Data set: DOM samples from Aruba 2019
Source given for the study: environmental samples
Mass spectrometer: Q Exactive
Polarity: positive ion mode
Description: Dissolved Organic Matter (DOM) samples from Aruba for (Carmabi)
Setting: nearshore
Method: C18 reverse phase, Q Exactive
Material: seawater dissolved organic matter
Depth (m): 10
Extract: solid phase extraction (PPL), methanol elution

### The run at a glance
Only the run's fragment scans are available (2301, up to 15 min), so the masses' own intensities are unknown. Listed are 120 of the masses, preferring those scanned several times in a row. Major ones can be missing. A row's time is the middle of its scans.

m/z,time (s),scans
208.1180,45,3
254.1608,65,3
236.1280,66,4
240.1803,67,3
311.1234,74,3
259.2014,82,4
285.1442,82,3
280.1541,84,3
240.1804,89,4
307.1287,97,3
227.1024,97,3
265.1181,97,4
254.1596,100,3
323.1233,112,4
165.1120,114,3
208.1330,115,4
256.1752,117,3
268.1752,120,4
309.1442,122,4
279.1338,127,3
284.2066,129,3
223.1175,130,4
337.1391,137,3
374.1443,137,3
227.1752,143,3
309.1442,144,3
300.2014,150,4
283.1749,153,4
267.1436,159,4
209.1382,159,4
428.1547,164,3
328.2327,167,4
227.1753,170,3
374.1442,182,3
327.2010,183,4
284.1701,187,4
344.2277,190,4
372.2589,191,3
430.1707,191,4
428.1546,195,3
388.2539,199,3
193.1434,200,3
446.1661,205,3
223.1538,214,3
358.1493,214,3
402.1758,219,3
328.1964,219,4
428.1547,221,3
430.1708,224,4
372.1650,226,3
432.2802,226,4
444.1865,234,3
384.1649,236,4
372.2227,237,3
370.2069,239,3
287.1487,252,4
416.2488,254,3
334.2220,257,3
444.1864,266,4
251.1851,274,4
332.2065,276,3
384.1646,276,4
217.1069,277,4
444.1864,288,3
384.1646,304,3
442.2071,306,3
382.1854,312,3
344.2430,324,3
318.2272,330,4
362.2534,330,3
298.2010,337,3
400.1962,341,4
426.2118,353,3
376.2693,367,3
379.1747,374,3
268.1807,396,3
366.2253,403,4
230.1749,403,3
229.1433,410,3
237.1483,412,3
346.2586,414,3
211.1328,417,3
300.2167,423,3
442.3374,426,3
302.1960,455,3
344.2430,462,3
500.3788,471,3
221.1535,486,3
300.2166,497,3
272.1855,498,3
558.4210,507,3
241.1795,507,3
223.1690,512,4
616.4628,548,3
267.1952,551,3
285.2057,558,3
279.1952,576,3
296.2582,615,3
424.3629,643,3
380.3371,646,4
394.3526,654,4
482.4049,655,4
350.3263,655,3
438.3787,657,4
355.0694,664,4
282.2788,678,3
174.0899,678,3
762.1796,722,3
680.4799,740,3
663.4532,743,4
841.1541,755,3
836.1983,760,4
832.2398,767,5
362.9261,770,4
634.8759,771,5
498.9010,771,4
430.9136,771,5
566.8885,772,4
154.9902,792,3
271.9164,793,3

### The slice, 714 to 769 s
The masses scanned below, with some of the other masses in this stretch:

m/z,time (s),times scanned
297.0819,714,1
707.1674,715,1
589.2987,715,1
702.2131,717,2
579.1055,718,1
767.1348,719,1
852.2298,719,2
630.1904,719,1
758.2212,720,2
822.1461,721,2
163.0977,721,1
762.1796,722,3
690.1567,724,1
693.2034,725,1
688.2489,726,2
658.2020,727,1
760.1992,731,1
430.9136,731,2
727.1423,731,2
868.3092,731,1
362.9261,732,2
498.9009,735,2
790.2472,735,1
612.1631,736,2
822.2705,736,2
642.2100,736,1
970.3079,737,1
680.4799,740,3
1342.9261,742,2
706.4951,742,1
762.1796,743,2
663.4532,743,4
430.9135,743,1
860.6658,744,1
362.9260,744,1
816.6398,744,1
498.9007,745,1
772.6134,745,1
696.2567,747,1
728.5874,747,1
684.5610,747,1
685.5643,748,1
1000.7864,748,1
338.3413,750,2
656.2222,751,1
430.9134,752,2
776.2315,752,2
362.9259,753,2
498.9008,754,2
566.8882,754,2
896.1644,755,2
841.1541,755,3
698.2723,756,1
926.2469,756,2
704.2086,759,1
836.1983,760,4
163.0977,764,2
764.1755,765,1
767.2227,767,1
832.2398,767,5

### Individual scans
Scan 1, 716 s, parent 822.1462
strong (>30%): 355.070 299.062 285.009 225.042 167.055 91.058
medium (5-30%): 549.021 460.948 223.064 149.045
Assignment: Likely siloxane background ion.

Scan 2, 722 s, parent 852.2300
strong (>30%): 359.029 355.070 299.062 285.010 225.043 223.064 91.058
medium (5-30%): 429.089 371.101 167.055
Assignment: Likely siloxane background ion.

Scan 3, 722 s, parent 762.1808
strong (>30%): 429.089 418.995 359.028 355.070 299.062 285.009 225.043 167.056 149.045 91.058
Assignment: Likely siloxane background ion.

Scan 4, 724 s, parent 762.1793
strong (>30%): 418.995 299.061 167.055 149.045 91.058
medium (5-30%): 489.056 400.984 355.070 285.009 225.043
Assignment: Likely siloxane background ion.

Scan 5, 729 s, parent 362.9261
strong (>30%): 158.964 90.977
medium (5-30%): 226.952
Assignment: Likely salt cluster ion.

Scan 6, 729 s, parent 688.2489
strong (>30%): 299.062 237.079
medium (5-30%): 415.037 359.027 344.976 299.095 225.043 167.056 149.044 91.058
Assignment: Likely siloxane background ion.

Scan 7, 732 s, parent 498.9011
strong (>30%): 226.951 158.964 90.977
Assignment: Likely salt cluster ion.

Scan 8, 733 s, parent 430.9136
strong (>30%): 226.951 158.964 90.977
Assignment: Likely salt cluster ion.

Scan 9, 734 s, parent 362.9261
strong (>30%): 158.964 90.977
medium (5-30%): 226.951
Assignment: Likely salt cluster ion.

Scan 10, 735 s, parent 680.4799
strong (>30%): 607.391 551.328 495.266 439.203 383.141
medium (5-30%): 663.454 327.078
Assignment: Mass differences fit NH3 to 663.454. Assigned product ions: 495.266 C30H40O4P+, 439.203 C26H32O4P+. Likely Tris(2,4-di-tert-butylphenyl)phosphate, CC(C)(C)c1ccc(OP(=O)(Oc2ccc(C(C)(C)C)cc2C(C)(C)C)Oc2ccc(C(C)(C)C)cc2C(C)(C)C)c(C(C)(C)C)c1 (C42H63O4P, [M+NH4]+).
Possible structures for C42H63O4P [M+NH4]+ (probability):
- 0.84 Tris(2,4-di-tert-butylphenyl)phosphate, CC(C)(C)c1ccc(OP(=O)(Oc2ccc(C(C)(C)C)cc2C(C)(C)C)Oc2ccc(C(C)(C)C)cc2C(C)(C)C)c(C(C)(C)C)c1
- 0.16 something else

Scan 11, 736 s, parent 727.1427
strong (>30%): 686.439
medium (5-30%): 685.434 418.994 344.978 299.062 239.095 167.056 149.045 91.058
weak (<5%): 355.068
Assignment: Likely siloxane background ion. A better scan would help confirm this.

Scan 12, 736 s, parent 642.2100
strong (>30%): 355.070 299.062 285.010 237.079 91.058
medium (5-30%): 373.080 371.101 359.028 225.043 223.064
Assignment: Likely siloxane background ion.

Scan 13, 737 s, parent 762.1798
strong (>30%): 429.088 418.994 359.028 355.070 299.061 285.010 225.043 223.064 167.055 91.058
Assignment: Likely siloxane background ion.

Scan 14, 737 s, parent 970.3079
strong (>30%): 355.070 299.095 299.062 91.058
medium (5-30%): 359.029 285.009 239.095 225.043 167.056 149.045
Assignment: Likely siloxane background ion.

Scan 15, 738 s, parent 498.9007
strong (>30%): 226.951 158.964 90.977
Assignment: Likely salt cluster ion.

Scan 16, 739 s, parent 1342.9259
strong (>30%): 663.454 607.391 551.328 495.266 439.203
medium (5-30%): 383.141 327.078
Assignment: Comes out with scan 10, and together they fit one molecule, C42H63O4P, as [M+NH4]+ there and [2M+NH4]+ here. That would make the ion C84H130NO8P2+.

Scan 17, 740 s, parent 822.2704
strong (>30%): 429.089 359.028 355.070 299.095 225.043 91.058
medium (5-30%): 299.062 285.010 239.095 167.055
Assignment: Likely siloxane background ion.

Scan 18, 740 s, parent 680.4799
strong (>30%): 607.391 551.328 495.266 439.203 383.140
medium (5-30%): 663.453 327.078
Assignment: Fragment formulas: 551.328 C34H48O4P+, 495.266 C30H40O4P+, 439.203 C26H32O4P+. Likely Tris(2,4-di-tert-butylphenyl)phosphate, CC(C)(C)c1ccc(OP(=O)(Oc2ccc(C(C)(C)C)cc2C(C)(C)C)Oc2ccc(C(C)(C)C)cc2C(C)(C)C)c(C(C)(C)C)c1 (C42H63O4P, [M+NH4]+).
Possible structures for C42H63O4P [M+NH4]+ (probability):
- 0.84 Tris(2,4-di-tert-butylphenyl)phosphate, CC(C)(C)c1ccc(OP(=O)(Oc2ccc(C(C)(C)C)cc2C(C)(C)C)Oc2ccc(C(C)(C)C)cc2C(C)(C)C)c(C(C)(C)C)c1
- 0.16 something else

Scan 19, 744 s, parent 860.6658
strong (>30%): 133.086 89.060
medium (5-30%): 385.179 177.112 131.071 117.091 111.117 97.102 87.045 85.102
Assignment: Fragments: 177.112 C8H17O4+, 133.086 C6H13O3+, 89.060 C4H9O2+, 85.102 C6H13+. [M+NH4]+ of C44H90O14; a weak lead is CCCCCCCCCCCCCCCCCCOCCOCCOCCOCCOCCOCCOCCOCCOCCOCCOCCOCCOCCO or something close to it.

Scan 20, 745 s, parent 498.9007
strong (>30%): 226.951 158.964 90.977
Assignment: Likely salt cluster ion.

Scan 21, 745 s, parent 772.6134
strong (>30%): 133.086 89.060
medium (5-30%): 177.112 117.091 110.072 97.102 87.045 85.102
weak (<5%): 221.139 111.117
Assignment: Fragments: 177.112 C8H17O4+, 133.086 C6H13O3+, 89.060 C4H9O2+, 85.102 C6H13+. Likely CCCCCCCCCCCCCCCCCCOCCOCCOCCOCCOCCOCCOCCOCCOCCOCCOCCO or a close isomer (C40H82O12, [M+NH4]+).

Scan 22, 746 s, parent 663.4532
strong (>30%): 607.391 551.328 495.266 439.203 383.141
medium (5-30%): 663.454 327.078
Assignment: Elutes with scan 10, and the two masses fit one molecule, C42H63O4P, as [M+NH4]+ there and [M+H]+ here. Fragments: 551.328 C34H48O4P+, 495.266 C30H40O4P+. [M+H]+ of Tris(2,4-di-tert-butylphenyl)phosphate (C42H63O4P); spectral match. CC(C)(C)c1ccc(OP(=O)(Oc2ccc(C(C)(C)C)cc2C(C)(C)C)Oc2ccc(C(C)(C)C)cc2C(C)(C)C)c(C(C)(C)C)c1

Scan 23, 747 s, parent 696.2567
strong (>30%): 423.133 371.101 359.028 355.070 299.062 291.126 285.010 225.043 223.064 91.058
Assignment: Likely siloxane background ion.

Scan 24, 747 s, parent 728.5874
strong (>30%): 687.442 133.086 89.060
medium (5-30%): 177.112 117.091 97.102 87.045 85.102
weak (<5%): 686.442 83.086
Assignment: Assigned product ions: 117.091 C6H13O2+, 97.102 C7H13+, 87.045 C4H7O2+, 85.102 C6H13+. [M+NH4]+ of C38H78O11; a weak lead is CCCCCCCCCCCCCCCCCCOCCOCCOCCOCCOCCOCCOCCOCCOCCOCCO or something close to it.
Possible structures for C38H78O11 [M+NH4]+ (probability):
- 0.36 CCCCCCCCCCCCCCCCCCOCCOCCOCCOCCOCCOCCOCCOCCOCCOCCO
- 0.64 something else

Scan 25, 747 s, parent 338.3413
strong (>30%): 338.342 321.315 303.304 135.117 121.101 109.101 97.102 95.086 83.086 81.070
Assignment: Mass differences fit NH3 to 321.315, H2O + NH3 to 303.304. Assigned product ions: 97.102 C7H13+, 83.086 C6H11+. Ion C22H44NO+, likely [M+H]+ of C22H43NO; structure open.

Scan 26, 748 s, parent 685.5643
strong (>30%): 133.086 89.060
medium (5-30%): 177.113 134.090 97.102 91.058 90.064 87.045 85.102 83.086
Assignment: Best ion formula, uncertain: C36H78NO10+. What was isolated is the M+1 isotope of that ion.

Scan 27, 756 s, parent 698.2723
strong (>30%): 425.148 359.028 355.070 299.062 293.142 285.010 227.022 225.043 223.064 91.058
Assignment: Likely siloxane background ion.

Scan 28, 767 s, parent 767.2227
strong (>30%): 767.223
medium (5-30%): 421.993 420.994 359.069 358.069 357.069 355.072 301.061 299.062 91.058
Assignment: No formula scored well. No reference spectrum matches.

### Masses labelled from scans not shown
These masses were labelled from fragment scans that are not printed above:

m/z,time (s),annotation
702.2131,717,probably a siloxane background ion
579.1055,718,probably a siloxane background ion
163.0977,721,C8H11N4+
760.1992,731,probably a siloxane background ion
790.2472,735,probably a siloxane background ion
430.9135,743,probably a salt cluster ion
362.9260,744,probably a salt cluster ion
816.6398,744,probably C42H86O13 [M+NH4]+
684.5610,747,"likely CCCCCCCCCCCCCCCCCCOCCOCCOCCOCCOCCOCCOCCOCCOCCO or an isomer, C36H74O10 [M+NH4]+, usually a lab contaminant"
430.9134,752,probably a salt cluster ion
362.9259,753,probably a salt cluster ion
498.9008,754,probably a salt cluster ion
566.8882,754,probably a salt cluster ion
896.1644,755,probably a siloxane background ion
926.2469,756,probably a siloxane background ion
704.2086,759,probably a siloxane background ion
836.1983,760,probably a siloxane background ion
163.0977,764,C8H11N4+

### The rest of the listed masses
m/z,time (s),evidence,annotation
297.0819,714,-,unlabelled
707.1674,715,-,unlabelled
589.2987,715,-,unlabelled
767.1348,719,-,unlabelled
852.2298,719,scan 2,probably a siloxane background ion
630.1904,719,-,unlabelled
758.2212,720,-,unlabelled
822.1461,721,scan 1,probably a siloxane background ion
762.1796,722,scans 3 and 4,probably a siloxane background ion
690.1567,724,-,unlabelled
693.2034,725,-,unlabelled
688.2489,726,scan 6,probably a siloxane background ion
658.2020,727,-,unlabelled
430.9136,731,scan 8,probably a salt cluster ion
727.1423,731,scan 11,probably a siloxane background ion
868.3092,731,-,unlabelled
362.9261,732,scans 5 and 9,probably a salt cluster ion
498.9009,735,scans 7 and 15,probably a salt cluster ion
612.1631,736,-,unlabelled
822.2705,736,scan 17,probably a siloxane background ion
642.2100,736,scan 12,probably a siloxane background ion
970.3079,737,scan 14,probably a siloxane background ion
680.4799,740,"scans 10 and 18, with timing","probably [M+NH4]+ of the molecule that gives 663.4532 (putatively Tris(2,4-di-tert-butylphenyl)phosphate), usually a lab contaminant"
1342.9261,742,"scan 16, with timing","probably [2M+NH4]+ of the molecule that gives 663.4532 (putatively Tris(2,4-di-tert-butylphenyl)phosphate), usually a lab contaminant"
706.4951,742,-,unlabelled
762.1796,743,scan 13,probably a siloxane background ion
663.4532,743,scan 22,"putatively Tris(2,4-di-tert-butylphenyl)phosphate, C42H63O4P [M+H]+, usually a lab contaminant"
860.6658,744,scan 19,"tentatively CCCCCCCCCCCCCCCCCCOCCOCCOCCOCCOCCOCCOCCOCCOCCOCCOCCOCCOCCO or an isomer, C44H90O14 [M+NH4]+, usually a lab contaminant"
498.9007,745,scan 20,probably a salt cluster ion
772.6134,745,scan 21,"likely CCCCCCCCCCCCCCCCCCOCCOCCOCCOCCOCCOCCOCCOCCOCCOCCOCCO or an isomer, C40H82O12 [M+NH4]+, usually a lab contaminant"
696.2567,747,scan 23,probably a siloxane background ion
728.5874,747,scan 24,"tentatively CCCCCCCCCCCCCCCCCCOCCOCCOCCOCCOCCOCCOCCOCCOCCOCCO or an isomer, C38H78O11 [M+NH4]+, usually a lab contaminant"
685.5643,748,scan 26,perhaps an isotope peak of C36H78NO10+
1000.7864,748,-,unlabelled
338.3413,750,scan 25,probably C22H43NO [M+H]+
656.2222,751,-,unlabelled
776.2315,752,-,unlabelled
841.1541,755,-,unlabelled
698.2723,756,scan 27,probably a siloxane background ion
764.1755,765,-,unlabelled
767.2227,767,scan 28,unlabelled
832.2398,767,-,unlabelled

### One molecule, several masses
- At 743 s, 3 masses probably come from one molecule, putatively Tris(2,4-di-tert-butylphenyl)phosphate (C42H63O4P), usually a lab contaminant: 663.4532 [M+H]+, 680.4799 [M+NH4]+ and 1342.9261 [2M+NH4]+.